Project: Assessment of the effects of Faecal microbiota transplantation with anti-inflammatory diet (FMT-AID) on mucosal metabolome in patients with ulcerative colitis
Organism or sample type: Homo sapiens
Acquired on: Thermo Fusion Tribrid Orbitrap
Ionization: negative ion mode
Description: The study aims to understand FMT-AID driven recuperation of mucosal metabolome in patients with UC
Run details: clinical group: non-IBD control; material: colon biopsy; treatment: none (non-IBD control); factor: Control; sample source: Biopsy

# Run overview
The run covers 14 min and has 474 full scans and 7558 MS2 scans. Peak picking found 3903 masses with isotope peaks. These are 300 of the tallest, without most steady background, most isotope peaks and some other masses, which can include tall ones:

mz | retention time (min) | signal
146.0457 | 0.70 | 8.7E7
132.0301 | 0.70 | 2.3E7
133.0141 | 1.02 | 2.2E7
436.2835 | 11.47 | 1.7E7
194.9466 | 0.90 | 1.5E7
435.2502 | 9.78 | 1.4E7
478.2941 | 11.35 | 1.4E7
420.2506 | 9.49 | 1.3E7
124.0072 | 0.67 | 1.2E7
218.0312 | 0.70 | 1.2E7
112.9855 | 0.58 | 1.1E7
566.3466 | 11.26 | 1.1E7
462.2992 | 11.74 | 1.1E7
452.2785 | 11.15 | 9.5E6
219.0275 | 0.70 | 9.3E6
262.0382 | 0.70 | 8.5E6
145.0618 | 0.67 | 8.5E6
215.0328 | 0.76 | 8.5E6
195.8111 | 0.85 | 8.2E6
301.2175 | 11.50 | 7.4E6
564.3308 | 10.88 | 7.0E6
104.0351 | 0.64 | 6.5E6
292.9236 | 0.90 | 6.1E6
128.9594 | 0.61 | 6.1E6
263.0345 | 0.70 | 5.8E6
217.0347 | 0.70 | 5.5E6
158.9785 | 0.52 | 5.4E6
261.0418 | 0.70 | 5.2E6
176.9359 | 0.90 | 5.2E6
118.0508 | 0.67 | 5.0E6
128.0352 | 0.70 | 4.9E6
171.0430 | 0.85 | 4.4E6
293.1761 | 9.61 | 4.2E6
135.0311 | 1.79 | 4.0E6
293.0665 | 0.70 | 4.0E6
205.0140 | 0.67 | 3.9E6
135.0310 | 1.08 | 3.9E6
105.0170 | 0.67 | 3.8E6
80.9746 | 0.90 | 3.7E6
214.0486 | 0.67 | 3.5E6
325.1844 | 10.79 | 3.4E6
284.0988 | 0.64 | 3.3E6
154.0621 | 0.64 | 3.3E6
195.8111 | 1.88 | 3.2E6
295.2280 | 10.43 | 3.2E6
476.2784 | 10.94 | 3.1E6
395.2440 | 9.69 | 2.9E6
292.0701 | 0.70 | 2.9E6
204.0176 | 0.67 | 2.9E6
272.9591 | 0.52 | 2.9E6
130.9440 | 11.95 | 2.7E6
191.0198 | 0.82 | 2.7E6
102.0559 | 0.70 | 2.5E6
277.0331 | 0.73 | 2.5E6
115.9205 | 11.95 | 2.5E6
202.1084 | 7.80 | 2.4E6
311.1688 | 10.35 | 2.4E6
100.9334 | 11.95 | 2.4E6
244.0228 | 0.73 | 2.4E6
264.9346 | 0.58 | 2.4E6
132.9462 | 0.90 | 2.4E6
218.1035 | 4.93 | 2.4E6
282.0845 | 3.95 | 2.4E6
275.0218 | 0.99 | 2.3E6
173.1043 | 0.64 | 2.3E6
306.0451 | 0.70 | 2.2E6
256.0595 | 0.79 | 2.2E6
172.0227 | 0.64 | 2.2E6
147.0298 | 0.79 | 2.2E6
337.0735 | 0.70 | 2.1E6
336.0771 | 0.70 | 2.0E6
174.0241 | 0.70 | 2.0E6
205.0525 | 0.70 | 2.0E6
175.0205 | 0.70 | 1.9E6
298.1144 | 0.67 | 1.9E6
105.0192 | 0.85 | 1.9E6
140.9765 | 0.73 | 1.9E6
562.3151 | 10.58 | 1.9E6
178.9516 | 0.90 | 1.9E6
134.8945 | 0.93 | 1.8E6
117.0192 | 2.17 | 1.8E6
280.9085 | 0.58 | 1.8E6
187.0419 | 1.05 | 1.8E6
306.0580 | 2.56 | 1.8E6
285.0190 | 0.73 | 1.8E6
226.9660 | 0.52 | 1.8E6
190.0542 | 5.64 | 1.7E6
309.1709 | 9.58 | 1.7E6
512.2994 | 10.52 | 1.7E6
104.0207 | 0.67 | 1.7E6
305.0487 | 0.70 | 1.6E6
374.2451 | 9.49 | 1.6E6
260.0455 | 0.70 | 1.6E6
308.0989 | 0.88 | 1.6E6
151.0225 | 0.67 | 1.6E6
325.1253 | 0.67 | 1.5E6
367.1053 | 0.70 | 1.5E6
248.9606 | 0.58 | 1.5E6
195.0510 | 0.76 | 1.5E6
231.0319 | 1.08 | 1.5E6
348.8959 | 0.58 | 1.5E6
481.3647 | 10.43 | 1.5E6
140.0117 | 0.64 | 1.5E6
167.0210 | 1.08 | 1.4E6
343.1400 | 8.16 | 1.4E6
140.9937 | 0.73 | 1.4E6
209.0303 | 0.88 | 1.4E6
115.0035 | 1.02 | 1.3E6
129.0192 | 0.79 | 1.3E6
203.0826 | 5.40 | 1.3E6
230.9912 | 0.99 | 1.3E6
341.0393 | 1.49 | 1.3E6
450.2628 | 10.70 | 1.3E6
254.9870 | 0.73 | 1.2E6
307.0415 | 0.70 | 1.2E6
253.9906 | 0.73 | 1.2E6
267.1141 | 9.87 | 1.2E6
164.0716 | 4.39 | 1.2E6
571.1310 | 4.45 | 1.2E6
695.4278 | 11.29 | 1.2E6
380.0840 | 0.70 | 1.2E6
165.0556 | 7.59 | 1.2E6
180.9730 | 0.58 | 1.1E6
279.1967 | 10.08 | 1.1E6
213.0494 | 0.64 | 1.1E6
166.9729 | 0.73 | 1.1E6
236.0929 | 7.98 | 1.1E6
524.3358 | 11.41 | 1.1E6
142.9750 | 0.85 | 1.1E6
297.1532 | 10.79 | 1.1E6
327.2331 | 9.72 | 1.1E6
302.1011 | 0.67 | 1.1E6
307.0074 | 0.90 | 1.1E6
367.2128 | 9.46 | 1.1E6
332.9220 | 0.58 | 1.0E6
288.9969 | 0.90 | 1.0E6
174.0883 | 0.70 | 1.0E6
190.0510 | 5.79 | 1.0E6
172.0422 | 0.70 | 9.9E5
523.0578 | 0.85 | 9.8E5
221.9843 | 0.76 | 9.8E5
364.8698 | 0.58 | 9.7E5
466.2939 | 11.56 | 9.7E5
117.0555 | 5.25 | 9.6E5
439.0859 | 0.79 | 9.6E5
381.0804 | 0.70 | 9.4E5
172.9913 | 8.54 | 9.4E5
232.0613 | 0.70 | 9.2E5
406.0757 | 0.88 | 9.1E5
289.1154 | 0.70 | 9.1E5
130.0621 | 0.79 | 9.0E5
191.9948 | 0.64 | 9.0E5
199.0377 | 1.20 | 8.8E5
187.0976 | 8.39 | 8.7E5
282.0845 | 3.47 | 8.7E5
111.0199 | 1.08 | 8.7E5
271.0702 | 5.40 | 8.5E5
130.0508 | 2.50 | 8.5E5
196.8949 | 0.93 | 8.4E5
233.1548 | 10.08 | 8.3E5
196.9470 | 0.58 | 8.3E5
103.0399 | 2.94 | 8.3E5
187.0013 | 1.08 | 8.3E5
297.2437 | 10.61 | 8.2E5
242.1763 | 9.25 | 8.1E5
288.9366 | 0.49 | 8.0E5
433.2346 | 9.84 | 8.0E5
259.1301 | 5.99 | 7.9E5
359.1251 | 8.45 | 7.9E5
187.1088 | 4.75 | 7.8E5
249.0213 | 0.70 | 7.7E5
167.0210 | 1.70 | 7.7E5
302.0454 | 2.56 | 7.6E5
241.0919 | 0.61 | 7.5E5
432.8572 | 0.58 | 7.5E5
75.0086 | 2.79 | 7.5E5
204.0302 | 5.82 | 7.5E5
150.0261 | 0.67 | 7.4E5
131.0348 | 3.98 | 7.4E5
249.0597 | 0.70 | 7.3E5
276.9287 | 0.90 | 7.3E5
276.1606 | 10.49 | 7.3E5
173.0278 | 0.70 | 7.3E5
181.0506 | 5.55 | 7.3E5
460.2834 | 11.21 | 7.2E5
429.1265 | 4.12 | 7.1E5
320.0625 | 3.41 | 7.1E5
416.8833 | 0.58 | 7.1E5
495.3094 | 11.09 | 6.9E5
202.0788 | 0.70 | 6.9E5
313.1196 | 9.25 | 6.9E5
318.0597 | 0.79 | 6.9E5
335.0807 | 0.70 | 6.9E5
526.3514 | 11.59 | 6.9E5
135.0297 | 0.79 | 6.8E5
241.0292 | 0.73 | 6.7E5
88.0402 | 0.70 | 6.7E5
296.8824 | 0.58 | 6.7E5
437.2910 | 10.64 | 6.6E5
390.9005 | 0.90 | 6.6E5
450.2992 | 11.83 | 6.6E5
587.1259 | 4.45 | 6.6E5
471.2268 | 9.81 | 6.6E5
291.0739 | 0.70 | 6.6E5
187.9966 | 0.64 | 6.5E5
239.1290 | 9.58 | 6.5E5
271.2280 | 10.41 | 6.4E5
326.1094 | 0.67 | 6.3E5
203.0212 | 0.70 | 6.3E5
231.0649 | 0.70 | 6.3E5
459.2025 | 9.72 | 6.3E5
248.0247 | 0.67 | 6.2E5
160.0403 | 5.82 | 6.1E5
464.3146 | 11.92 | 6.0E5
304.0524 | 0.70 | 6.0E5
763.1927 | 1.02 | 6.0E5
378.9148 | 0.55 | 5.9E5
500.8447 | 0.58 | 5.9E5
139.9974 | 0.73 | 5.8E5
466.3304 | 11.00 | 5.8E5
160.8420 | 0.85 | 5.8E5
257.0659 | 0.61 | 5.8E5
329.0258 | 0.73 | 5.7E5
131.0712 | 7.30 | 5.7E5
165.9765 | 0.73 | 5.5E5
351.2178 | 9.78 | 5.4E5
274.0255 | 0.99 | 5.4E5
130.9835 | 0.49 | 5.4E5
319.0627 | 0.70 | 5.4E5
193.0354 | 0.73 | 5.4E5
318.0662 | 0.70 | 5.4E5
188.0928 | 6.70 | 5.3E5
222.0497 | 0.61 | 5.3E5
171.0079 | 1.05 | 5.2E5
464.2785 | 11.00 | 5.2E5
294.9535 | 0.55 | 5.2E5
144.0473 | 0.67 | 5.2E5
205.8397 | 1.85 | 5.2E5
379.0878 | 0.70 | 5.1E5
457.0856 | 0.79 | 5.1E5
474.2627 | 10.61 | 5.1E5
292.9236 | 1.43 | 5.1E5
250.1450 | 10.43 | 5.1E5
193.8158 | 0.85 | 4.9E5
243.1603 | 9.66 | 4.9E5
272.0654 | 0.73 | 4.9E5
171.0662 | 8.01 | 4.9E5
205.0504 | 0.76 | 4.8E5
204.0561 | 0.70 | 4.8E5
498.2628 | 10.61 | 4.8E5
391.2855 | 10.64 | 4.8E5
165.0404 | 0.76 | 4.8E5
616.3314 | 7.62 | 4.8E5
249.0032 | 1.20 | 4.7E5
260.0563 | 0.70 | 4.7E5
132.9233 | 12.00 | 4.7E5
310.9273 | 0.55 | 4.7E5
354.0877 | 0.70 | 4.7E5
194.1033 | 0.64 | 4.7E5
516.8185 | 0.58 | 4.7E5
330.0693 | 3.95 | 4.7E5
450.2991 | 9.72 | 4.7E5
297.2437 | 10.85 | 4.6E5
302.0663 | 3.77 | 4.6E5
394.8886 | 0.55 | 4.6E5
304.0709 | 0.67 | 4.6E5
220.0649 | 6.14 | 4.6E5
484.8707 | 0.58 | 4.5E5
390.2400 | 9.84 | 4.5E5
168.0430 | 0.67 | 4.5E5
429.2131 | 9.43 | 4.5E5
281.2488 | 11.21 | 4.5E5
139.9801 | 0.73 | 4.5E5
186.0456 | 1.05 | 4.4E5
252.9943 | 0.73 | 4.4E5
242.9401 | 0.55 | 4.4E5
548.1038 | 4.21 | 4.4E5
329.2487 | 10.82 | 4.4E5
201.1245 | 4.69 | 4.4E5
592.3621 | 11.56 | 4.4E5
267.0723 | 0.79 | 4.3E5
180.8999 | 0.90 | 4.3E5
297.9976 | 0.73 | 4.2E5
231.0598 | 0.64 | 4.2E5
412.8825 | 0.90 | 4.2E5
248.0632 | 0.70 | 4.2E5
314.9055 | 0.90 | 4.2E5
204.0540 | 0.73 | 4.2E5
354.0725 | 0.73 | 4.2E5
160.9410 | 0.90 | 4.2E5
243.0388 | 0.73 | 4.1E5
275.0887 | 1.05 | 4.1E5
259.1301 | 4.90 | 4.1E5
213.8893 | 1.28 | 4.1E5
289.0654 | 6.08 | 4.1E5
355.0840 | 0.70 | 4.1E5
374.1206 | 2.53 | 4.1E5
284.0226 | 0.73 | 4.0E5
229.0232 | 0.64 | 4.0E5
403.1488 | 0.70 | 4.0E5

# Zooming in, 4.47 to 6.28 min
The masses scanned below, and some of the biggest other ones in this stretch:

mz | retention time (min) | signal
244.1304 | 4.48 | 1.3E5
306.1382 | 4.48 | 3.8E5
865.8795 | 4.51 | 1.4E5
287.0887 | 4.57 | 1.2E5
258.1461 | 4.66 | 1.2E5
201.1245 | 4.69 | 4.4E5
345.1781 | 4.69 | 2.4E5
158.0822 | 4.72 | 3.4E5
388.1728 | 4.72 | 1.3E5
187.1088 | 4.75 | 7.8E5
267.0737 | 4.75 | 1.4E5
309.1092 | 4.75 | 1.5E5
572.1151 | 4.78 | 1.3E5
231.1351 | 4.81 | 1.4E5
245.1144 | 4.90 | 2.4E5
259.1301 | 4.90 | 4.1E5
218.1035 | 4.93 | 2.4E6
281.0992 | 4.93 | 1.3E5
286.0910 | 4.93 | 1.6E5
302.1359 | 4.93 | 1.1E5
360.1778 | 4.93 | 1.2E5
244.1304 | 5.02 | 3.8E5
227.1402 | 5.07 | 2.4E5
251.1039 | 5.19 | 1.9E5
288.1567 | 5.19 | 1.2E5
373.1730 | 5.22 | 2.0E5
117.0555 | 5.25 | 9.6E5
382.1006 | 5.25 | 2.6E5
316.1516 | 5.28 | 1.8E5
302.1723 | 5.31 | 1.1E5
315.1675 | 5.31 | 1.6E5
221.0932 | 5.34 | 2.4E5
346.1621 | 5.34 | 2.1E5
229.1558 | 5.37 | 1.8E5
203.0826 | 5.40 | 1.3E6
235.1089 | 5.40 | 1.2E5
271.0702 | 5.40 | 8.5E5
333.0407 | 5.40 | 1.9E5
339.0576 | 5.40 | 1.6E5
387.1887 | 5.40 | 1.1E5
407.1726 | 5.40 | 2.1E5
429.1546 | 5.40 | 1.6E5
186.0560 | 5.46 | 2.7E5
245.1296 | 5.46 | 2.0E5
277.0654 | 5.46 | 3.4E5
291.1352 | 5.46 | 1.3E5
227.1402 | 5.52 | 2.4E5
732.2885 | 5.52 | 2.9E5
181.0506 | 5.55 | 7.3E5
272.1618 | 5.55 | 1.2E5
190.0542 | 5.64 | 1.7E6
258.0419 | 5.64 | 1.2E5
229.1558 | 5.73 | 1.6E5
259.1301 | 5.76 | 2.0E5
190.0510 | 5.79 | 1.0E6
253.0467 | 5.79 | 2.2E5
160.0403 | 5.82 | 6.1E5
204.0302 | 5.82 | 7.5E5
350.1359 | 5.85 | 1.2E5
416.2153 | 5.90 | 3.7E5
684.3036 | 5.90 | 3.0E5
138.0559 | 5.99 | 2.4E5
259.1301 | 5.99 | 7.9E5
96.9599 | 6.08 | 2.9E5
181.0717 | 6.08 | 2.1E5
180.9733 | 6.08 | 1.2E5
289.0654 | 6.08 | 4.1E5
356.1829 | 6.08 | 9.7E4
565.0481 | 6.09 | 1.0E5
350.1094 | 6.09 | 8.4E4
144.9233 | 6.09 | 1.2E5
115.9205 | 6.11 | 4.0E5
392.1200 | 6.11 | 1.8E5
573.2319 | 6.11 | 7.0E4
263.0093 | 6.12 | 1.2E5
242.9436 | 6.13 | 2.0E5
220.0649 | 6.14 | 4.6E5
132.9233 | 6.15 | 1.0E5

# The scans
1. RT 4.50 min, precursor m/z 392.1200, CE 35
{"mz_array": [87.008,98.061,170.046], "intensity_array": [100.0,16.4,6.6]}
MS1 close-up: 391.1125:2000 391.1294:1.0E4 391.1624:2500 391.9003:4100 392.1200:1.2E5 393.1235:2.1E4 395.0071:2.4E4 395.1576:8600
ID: Likely formula C15H23NO11 ([M-H]-, ion C15H22NO11-). Confidence 0.91.
Peak assignments:
  87.008 C3H3O3-
  98.061 C5H8NO-
  170.046 C7H8NO4-
Candidates for C15H23NO11 [M-H]-, with the chance of each:
  CC(=O)NC1C(O)CC(O)(C(=O)O)OC1C(O)C(COC(C)=O)OC(C)=O (0.18)
  CC(=O)NC1C(O)CC(O)(C(=O)O)OC1C(OC(C)=O)C(O)COC(C)=O (0.12)
  CC(=O)NC(C(O)CC(=O)C(=O)O)C(O)C(OC(C)=O)C(O)COC(C)=O (0.03)
  not listed (0.67)

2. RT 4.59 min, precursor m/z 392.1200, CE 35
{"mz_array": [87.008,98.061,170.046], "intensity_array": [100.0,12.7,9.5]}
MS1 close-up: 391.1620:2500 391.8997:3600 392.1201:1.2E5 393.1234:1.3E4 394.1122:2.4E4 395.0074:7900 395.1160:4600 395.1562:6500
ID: Likely formula C15H23NO11 ([M-H]-, ion C15H22NO11-). Confidence 0.91. Class: Organooxygen compounds.
Peak assignments:
  87.008 C3H3O3-
  98.061 C5H8NO-
  170.046 C7H8NO4-
Candidates for C15H23NO11 [M-H]-, with the chance of each:
  CC(=O)NC1C(O)CC(O)(C(=O)O)OC1C(O)C(COC(C)=O)OC(C)=O (0.18)
  CC(=O)NC1C(O)CC(O)(C(=O)O)OC1C(OC(C)=O)C(O)COC(C)=O (0.12)
  CC(=O)NC(C(O)CC(=O)C(=O)O)C(O)C(OC(C)=O)C(O)COC(C)=O (0.03)
  not listed (0.67)

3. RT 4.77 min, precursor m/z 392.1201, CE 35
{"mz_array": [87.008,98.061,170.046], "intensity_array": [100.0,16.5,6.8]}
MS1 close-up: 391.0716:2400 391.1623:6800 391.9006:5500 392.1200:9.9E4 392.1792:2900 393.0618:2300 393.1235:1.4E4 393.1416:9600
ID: Likely formula C15H23NO11 ([M-H]-, ion C15H22NO11-). Confidence 0.92. Class: Organooxygen compounds.
Peak assignments:
  87.008 C3H3O3-
  98.061 C5H8NO-
  170.046 C7H8NO4-
Candidates for C15H23NO11 [M-H]-, with the chance of each:
  CC(=O)NC1C(O)CC(O)(C(=O)O)OC1C(O)C(COC(C)=O)OC(C)=O (0.18)
  CC(=O)NC1C(O)CC(O)(C(=O)O)OC1C(OC(C)=O)C(O)COC(C)=O (0.12)
  CC(=O)NC(C(O)CC(=O)C(=O)O)C(O)C(OC(C)=O)C(O)COC(C)=O (0.03)
  not listed (0.67)

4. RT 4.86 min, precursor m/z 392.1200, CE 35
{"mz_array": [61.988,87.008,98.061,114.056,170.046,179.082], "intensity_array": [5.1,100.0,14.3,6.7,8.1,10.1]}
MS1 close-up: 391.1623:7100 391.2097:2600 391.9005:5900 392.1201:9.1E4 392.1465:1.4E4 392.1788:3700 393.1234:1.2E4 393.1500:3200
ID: Likely formula C15H23NO11 ([M-H]-, ion C15H22NO11-). Confidence 0.90.
Peak assignments:
  87.008 C3H3O3-
  98.061 C5H8NO-
  114.056 C5H8NO2-
  170.046 C7H8NO4-
Candidates for C15H23NO11 [M-H]-, with the chance of each:
  CC(=O)NC1C(O)CC(O)(C(=O)O)OC1C(O)C(COC(C)=O)OC(C)=O (0.18)
  CC(=O)NC1C(O)CC(O)(C(=O)O)OC1C(OC(C)=O)C(O)COC(C)=O (0.12)
  CC(=O)NC(C(O)CC(=O)C(=O)O)C(O)C(OC(C)=O)C(O)COC(C)=O (0.03)
  not listed (0.67)

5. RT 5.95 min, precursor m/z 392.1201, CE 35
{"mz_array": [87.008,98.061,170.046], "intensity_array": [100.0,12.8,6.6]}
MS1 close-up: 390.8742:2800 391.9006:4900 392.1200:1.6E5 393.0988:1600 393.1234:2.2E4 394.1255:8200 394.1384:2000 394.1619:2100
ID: Likely formula C15H23NO11 ([M-H]-, ion C15H22NO11-). Confidence 0.92.
Peak assignments:
  87.008 C3H3O3-
  98.061 C5H8NO-
  170.046 C7H8NO4-
Candidates for C15H23NO11 [M-H]-, with the chance of each:
  CC(=O)NC1C(O)CC(O)(C(=O)O)OC1C(O)C(COC(C)=O)OC(C)=O (0.18)
  CC(=O)NC1C(O)CC(O)(C(=O)O)OC1C(OC(C)=O)C(O)COC(C)=O (0.12)
  CC(=O)NC(C(O)CC(=O)C(=O)O)C(O)C(OC(C)=O)C(O)COC(C)=O (0.03)
  not listed (0.67)

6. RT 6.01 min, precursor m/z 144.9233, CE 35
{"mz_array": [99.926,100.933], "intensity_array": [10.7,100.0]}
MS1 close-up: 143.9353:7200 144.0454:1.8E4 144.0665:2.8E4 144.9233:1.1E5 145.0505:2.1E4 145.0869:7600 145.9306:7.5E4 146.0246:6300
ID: Likely inorganic or metal-containing ion. Confidence 0.80.

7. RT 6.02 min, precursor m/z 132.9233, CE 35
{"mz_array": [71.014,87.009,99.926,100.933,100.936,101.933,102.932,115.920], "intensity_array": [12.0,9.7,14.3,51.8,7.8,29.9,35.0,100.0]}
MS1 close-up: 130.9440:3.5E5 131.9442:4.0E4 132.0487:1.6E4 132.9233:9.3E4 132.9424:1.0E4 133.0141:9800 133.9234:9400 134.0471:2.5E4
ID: Likely inorganic or metal-containing ion. Confidence 0.80.

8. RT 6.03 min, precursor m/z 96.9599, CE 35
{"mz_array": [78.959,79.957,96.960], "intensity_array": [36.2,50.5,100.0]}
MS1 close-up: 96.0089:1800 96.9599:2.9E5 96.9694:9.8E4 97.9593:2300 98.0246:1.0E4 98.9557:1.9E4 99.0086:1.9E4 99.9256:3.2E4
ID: Likely inorganic or metal-containing ion. Confidence 0.65.

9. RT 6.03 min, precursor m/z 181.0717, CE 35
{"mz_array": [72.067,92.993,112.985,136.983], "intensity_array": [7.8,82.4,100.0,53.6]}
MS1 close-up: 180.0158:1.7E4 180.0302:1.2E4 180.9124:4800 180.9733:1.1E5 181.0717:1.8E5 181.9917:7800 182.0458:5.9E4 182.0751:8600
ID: Best ion formula, uncertain: C6H13O6-. Some main peaks are unassigned, so the spectrum may be mixed.

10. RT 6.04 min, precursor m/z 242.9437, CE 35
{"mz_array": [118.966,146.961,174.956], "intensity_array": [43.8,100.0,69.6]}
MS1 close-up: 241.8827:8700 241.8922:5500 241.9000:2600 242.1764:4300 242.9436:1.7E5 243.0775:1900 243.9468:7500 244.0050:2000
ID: Likely inorganic or metal-containing ion. This scan alone may not settle the call. Confidence 0.78.

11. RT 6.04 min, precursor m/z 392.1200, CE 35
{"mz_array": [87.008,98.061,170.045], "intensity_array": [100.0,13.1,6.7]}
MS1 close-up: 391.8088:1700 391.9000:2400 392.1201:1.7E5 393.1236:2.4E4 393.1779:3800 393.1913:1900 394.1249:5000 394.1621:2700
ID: Likely formula C15H23NO11 ([M-H]-, ion C15H22NO11-). Confidence 0.92.
Peak assignments:
  87.008 C3H3O3-
  98.061 C5H8NO-
  170.045 C7H8NO4-
Candidates for C15H23NO11 [M-H]-, with the chance of each:
  CC(=O)NC1C(O)CC(O)(C(=O)O)OC1C(O)C(COC(C)=O)OC(C)=O (0.18)
  CC(=O)NC1C(O)CC(O)(C(=O)O)OC1C(OC(C)=O)C(O)COC(C)=O (0.12)
  CC(=O)NC(C(O)CC(=O)C(=O)O)C(O)C(OC(C)=O)C(O)COC(C)=O (0.03)
  not listed (0.67)

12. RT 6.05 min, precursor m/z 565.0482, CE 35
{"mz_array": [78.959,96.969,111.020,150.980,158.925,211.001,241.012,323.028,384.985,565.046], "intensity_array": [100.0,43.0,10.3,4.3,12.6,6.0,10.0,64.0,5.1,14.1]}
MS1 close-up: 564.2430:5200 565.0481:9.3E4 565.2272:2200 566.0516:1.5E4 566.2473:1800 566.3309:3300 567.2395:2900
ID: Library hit: Uridine diphosphate glucose; C15H24N2O17P2; [M-H]-; O=c1nc(O)ccn1C1OC(COP(=O)(O)OP(=O)(O)OC2OC(CO)C(O)C(O)C2O)C(O)C1O. A positional isomer or stereoisomer could give the same spectrum.
Peak assignments:
  78.959 O3P-
  96.969 H2O4P-
  111.020 C4H3N2O2-
  150.980 C3H4O5P-
  211.001 C5H8O7P-
  241.012 C6H10O8P-
  323.028 C9H12N2O9P-
  565.046 C15H23N2O17P2- (precursor)

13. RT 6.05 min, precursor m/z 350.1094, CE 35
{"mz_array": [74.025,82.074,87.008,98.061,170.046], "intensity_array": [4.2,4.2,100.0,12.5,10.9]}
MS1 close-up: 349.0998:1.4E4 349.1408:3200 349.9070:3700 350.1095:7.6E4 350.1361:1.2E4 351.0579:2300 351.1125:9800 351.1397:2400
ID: Likely formula C13H21NO10 ([M-H]-, ion C13H20NO10-). Confidence 0.94. Class: Organooxygen compounds.
Peak assignments:
  74.025 C2H4NO2-
  87.008 C3H3O3-
  98.061 C5H8NO-
  170.046 C7H8NO4- (loss of C6H12O6)
Candidates for C13H21NO10 [M-H]-, with the chance of each:
  N-Acetyl-9-O-acetylneuraminic acid, CC(=O)NC1C(O)CC(O)(C(=O)O)OC1C(O)C(O)COC(C)=O (0.47)
  7-O-Acetyl-N-acetylneuraminic acid, CC(=O)NC1C(O)CC(O)(C(=O)O)OC1C(OC(C)=O)C(O)CO (0.10)
  CC(=O)NC(C(O)CC(=O)C(=O)O)C(O)C(O)C(O)COC(C)=O (0.05)
  CC(=O)NC1C(O)CC(O)(C(=O)O)OC1C(O)C(CO)OC(C)=O (0.04)
  CC(=O)NC1C(OC(C)=O)CC(O)(C(=O)O)OC1C(O)C(O)CO (0.03)
  not listed (0.31)

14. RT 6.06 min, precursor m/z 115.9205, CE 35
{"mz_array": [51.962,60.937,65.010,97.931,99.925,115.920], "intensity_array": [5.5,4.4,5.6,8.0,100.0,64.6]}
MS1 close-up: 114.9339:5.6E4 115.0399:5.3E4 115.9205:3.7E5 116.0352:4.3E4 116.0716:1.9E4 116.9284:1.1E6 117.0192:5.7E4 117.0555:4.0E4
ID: Likely inorganic or metal-containing ion. Confidence 0.65.

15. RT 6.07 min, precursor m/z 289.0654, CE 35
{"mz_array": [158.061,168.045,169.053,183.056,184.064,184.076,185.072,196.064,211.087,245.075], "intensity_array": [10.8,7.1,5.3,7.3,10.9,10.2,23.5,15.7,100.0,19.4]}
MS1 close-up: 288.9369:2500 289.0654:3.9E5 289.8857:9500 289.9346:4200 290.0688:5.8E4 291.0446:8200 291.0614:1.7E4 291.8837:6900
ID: The ion is C14H13N2O3S-. Confidence 0.99.
Peak assignments:
  158.061 C10H8NO- (loss of C4H5NO2S)
  168.045 C11H6NO- (loss of C3H7NO2S)
  183.056 C11H7N2O- (loss of C3H6O2S)
  184.064 C11H8N2O-•
  184.076 C12H10NO- (loss of C2H3NO2S)
  185.072 C11H9N2O- (loss of C3H4O2S)
  196.064 C12H8N2O-•
  211.087 C13H11N2O- (loss of CH2O2S)
  245.075 C13H13N2OS- (loss of CO2)

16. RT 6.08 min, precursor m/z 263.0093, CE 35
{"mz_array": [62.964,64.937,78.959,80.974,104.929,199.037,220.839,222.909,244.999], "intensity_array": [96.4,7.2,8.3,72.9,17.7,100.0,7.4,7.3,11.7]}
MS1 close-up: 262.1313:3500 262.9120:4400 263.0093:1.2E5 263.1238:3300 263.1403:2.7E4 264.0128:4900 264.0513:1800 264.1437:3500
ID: Best ion formula, uncertain: C5H13O8P2-. Confidence 0.89.
Peak assignments:
  78.959 O3P- (loss of C5H13O5P)
  80.974 H2O3P- (loss of C5H11O5P)
  244.999 C5H11O7P2- (loss of H2O)

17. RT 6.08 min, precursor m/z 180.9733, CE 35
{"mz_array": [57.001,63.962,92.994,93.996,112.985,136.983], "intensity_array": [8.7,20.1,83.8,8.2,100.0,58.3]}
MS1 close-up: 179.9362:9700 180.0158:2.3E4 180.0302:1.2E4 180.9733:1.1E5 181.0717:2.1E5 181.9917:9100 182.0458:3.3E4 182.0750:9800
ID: Likely inorganic or metal-containing ion. Confidence 0.80. The spectrum may be mixed.

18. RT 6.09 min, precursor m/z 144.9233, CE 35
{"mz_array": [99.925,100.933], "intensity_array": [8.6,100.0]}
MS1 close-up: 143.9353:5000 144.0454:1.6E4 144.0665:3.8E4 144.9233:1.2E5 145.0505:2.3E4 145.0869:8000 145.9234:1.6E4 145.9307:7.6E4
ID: Likely inorganic or metal-containing ion. Confidence 0.80.

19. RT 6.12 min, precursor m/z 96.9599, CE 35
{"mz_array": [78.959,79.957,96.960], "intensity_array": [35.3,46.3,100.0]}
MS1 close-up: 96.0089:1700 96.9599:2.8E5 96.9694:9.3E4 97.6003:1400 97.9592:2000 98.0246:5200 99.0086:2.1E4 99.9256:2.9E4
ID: The ion is HO4S-. May be an in-source fragment. Confidence 0.94.

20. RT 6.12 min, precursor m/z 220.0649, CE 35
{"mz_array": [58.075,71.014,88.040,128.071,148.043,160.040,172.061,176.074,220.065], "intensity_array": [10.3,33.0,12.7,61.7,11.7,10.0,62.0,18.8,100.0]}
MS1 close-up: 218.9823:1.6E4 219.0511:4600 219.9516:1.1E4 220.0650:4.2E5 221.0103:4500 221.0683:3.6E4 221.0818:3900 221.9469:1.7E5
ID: The ion is C8H14NO4S-. Confidence 1.00.
Peak assignments:
  71.014 C3H3O2- (loss of C5H11NO2S)
  88.040 C3H6NO2- (loss of C5H8O2S)
  128.071 C6H10NO2- (loss of C2H4O2S)
  148.043 C5H10NO2S- (loss of C3H4O2)
  172.061 C7H10NO4- (loss of CH4S)
  176.074 C7H14NO2S- (loss of CO2)
  220.065 C8H14NO4S- (precursor)

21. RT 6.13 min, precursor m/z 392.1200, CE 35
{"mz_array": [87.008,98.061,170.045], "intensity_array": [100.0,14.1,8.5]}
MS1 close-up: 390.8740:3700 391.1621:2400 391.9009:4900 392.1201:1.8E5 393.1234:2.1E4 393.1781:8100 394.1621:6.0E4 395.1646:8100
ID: Likely formula C15H23NO11 ([M-H]-, ion C15H22NO11-). Confidence 0.92.
Peak assignments:
  87.008 C3H3O3-
  98.061 C5H8NO-
  170.045 C7H8NO4-
Candidates for C15H23NO11 [M-H]-, with the chance of each:
  CC(=O)NC1C(O)CC(O)(C(=O)O)OC1C(O)C(COC(C)=O)OC(C)=O (0.18)
  CC(=O)NC1C(O)CC(O)(C(=O)O)OC1C(OC(C)=O)C(O)COC(C)=O (0.12)
  CC(=O)NC(C(O)CC(=O)C(=O)O)C(O)C(OC(C)=O)C(O)COC(C)=O (0.03)
  not listed (0.67)

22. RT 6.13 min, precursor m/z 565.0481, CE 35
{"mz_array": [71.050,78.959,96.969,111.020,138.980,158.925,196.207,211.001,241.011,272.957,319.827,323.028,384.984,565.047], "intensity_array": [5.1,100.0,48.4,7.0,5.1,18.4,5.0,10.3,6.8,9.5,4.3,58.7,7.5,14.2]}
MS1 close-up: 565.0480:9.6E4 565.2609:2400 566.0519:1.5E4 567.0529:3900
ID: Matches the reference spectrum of Uridine diphosphate glucose. Formula C15H24N2O17P2, ion [M-H]-, structure O=c1nc(O)ccn1C1OC(COP(=O)(O)OP(=O)(O)OC2OC(CO)C(O)C(O)C2O)C(O)C1O. Isomers are not excluded.
Peak assignments:
  78.959 O3P-
  96.969 H2O4P-
  111.020 C4H3N2O2-
  211.001 C5H8O7P-
  241.011 C6H10O8P-
  323.028 C9H12N2O9P-
  384.984 C9H11N2O11P2- (loss of C6H12O6)
  565.047 C15H23N2O17P2- (precursor)

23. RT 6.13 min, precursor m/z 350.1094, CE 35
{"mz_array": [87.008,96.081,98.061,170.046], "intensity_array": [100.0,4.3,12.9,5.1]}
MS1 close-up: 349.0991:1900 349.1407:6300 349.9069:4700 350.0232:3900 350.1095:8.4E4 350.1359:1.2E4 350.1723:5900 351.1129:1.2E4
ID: Likely formula C13H21NO10 ([M-H]-, ion C13H20NO10-). Confidence 0.95.
Peak assignments:
  87.008 C3H3O3-
  96.081 C6H10N-
  98.061 C5H8NO-
  170.046 C7H8NO4- (loss of C6H12O6)
Candidates for C13H21NO10 [M-H]-, with the chance of each:
  N-Acetyl-9-O-acetylneuraminic acid, CC(=O)NC1C(O)CC(O)(C(=O)O)OC1C(O)C(O)COC(C)=O (0.47)
  7-O-Acetyl-N-acetylneuraminic acid, CC(=O)NC1C(O)CC(O)(C(=O)O)OC1C(OC(C)=O)C(O)CO (0.10)
  CC(=O)NC(C(O)CC(=O)C(=O)O)C(O)C(O)C(O)COC(C)=O (0.05)
  CC(=O)NC1C(O)CC(O)(C(=O)O)OC1C(O)C(CO)OC(C)=O (0.04)
  CC(=O)NC1C(OC(C)=O)CC(O)(C(=O)O)OC1C(O)C(O)CO (0.03)
  not listed (0.31)

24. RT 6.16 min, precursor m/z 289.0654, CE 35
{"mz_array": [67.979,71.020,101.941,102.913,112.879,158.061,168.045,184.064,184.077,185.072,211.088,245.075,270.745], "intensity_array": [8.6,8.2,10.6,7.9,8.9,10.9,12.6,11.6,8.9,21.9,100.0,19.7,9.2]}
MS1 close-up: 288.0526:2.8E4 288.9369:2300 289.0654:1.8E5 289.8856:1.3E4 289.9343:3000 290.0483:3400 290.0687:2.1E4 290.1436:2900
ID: The ion is C14H13N2O3S-. Confidence 0.99.
Peak assignments:
  158.061 C10H8NO- (loss of C4H5NO2S)
  168.045 C11H6NO- (loss of C3H7NO2S)
  184.064 C11H8N2O-•
  184.077 C12H10NO- (loss of C2H3NO2S)
  185.072 C11H9N2O- (loss of C3H4O2S)
  211.088 C13H11N2O- (loss of CH2O2S)
  245.075 C13H13N2OS- (loss of CO2)

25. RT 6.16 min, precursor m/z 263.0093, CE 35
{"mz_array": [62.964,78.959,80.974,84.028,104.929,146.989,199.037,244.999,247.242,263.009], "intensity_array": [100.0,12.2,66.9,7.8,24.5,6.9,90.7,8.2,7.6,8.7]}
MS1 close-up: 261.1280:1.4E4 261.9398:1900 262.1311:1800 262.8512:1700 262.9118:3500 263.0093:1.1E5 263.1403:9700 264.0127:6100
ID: Best ion formula, uncertain: C5H13O8P2-. Confidence 0.89.
Peak assignments:
  78.959 O3P- (loss of C5H13O5P)
  80.974 H2O3P- (loss of C5H11O5P)
  244.999 C5H11O7P2- (loss of H2O)
  263.009 C5H13O8P2- (precursor)

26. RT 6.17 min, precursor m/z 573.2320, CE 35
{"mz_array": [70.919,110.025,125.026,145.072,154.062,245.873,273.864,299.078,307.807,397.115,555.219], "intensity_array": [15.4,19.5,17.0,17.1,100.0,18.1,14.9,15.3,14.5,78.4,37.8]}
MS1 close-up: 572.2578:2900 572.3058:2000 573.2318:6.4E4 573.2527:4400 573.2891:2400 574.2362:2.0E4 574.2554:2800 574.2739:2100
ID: Mass differences fit H2O to 555.219.

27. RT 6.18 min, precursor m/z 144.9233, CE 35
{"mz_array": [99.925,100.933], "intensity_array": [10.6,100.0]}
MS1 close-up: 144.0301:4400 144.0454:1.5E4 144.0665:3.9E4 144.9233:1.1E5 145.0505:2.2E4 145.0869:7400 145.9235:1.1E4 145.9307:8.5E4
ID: Likely inorganic or metal-containing ion. Confidence 0.80.

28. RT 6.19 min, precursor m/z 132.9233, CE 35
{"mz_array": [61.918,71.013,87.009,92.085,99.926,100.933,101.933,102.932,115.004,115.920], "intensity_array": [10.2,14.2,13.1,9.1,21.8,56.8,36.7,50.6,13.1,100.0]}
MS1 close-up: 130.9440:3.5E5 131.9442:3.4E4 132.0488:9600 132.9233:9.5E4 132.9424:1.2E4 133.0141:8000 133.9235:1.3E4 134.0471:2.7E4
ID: Likely inorganic or metal-containing ion. Confidence 0.80.

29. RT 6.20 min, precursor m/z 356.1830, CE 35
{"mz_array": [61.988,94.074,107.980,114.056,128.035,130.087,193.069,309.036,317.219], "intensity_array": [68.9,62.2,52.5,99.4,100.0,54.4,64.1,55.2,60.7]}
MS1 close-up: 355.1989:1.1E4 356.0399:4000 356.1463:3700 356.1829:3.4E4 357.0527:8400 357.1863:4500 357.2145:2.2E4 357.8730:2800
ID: Best ion formula, uncertain: C16H26N3O6-. Confidence 0.53.
Peak assignments:
  114.056 C5H8NO2-
  128.035 C5H6NO3-
  130.087 C6H12NO2-

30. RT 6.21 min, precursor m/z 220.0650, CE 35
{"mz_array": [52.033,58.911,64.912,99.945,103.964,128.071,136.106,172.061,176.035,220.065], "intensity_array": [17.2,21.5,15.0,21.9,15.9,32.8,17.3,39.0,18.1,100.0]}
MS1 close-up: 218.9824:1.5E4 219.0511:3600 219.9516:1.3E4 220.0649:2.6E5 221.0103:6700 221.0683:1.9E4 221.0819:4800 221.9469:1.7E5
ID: Best ion formula, uncertain: C8H14NO4S-.

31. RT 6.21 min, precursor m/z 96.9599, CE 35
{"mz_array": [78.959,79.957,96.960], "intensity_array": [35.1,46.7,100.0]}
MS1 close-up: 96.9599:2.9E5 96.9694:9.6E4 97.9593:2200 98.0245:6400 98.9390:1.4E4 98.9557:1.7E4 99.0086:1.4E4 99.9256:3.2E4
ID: The ion is HO4S-. May be an in-source fragment. Confidence 0.95.

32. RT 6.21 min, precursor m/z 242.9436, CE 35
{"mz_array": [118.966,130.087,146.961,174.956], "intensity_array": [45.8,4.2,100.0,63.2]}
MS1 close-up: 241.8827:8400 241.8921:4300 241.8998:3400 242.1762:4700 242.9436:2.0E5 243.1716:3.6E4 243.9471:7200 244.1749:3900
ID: Likely inorganic or metal-containing ion. This scan alone may not settle the call. Confidence 0.78.

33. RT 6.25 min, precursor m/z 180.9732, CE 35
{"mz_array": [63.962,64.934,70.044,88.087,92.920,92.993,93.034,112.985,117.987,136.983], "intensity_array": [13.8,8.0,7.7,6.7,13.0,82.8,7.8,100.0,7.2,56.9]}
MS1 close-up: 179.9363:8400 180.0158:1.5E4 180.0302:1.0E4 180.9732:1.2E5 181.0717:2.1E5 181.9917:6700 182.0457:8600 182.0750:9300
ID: Tentatively Trifluoroacetic acid, O=C(O)C(F)(F)F (C2HF3O2, [M-H+HCOONa]-). This ion alone may not settle the call. Confidence 0.68. The spectrum may be mixed.
Peak assignments:
  112.985 C2F3O2- (loss of CHNaO2)
  136.983 C2HF3NaO2- (loss of CO2)

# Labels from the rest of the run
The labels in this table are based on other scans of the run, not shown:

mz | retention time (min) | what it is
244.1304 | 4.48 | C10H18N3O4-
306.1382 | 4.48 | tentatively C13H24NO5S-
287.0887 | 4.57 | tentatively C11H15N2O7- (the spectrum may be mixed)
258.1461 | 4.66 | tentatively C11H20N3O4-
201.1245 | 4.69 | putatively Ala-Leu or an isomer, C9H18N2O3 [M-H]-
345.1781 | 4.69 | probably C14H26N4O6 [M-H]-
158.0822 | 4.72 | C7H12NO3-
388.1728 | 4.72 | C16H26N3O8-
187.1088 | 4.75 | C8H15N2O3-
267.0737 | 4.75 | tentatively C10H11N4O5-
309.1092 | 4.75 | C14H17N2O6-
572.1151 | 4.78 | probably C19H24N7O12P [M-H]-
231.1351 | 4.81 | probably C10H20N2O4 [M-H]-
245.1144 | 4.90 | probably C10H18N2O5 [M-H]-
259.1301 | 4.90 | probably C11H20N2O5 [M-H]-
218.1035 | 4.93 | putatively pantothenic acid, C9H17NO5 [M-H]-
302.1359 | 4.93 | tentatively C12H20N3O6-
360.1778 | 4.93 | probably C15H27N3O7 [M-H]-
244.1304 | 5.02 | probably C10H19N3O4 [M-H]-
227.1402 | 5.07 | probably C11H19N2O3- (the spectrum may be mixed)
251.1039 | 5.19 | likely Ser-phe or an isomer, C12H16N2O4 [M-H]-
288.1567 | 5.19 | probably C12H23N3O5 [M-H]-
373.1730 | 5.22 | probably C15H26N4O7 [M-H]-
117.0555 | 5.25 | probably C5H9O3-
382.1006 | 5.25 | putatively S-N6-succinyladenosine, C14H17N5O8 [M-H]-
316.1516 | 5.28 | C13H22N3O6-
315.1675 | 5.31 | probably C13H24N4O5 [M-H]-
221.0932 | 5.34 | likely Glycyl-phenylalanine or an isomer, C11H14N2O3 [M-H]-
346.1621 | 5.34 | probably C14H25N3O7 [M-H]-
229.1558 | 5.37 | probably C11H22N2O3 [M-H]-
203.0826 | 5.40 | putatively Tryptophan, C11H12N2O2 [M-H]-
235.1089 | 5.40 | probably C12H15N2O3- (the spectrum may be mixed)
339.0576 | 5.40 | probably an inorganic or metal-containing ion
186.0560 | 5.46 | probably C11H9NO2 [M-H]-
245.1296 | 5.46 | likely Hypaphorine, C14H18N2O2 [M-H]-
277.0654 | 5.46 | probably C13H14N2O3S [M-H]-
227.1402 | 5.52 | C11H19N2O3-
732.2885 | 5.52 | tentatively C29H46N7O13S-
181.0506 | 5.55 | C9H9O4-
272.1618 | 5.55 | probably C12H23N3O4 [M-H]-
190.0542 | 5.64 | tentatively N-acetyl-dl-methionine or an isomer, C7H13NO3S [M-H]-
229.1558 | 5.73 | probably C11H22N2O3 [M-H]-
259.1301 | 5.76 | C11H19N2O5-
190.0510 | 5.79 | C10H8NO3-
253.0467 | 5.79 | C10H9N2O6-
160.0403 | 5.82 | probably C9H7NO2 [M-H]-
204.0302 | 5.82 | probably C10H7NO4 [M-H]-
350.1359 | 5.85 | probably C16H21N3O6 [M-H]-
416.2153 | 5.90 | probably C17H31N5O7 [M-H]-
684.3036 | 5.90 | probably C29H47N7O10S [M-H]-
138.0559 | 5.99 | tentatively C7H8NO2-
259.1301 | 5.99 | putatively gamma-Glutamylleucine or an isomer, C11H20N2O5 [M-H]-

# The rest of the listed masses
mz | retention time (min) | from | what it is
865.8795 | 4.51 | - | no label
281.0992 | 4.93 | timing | probably [M+NO3]- of the molecule that gives 218.1035 (putatively pantothenic acid)
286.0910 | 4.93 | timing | probably [M-H+HCOONa]- of the molecule that gives 218.1035 (putatively pantothenic acid)
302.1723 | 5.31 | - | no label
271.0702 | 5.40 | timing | probably [M-H+HCOONa]- of the molecule that gives 203.0826 (putatively Tryptophan)
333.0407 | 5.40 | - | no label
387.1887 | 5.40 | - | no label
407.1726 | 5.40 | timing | probably [2M-H]- of the molecule that gives 203.0826 (putatively Tryptophan)
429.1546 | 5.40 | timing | probably [2M+Na-2H]- of the molecule that gives 203.0826 (putatively Tryptophan)
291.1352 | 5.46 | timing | probably [M+HCOO]- of the molecule that gives 245.1296 (likely Hypaphorine)
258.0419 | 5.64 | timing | probably [M-H+HCOONa]- of the molecule that gives 190.0542 (tentatively N-acetyl-dl-methionine or an isomer)
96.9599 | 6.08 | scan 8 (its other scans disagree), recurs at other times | probably an inorganic or metal-containing ion (perhaps background, or a peak's tail)
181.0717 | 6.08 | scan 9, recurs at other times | tentatively C6H13O6- (the spectrum may be mixed) (perhaps background, or a peak's tail)
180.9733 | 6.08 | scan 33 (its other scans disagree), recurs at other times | tentatively Trifluoroacetic acid, C2HF3O2 [M-H+HCOONa]- (the spectrum may be mixed), usually a lab contaminant (perhaps background, or a peak's tail)
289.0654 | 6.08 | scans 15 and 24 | C14H13N2O3S-
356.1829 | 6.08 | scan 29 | tentatively C16H26N3O6-
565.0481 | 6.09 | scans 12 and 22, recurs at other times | putatively Uridine diphosphate glucose or an isomer, C15H24N2O17P2 [M-H]- (perhaps background, or a peak's tail)
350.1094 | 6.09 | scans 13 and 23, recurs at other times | probably C13H21NO10 [M-H]- (perhaps background, or a peak's tail)
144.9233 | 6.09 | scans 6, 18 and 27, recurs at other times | probably an inorganic or metal-containing ion (perhaps background, or a peak's tail)
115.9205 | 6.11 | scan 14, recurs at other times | probably an inorganic or metal-containing ion (perhaps background, or a peak's tail)
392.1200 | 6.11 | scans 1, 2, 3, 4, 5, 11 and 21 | probably C15H23NO11 [M-H]-
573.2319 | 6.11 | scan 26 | no label
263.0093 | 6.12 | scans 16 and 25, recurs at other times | tentatively C5H13O8P2- (perhaps background, or a peak's tail)
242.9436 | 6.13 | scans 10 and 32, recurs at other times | probably an inorganic or metal-containing ion (perhaps background, or a peak's tail)
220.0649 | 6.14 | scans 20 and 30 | C8H14NO4S-
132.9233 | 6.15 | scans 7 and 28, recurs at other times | probably an inorganic or metal-containing ion (perhaps background, or a peak's tail)

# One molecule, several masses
- At 4.93 min, 3 masses probably come from one molecule, putatively pantothenic acid (C9H17NO5): 218.1035 [M-H]-, 281.0992 [M+NO3]- and 286.0910 [M-H+HCOONa]-.
- At 5.40 min, 4 masses probably come from one molecule, putatively Tryptophan (C11H12N2O2): 203.0826 [M-H]-, 271.0702 [M-H+HCOONa]-, 407.1726 [2M-H]- and 429.1546 [2M+Na-2H]-.
- At 5.46 min, 2 masses probably come from one molecule, likely Hypaphorine (C14H18N2O2): 245.1296 [M-H]- and 291.1352 [M+HCOO]-.
- At 5.64 min, 2 masses probably come from one molecule, tentatively N-acetyl-dl-methionine or an isomer (C7H13NO3S): 190.0542 [M-H]- and 258.0419 [M-H+HCOONa]-.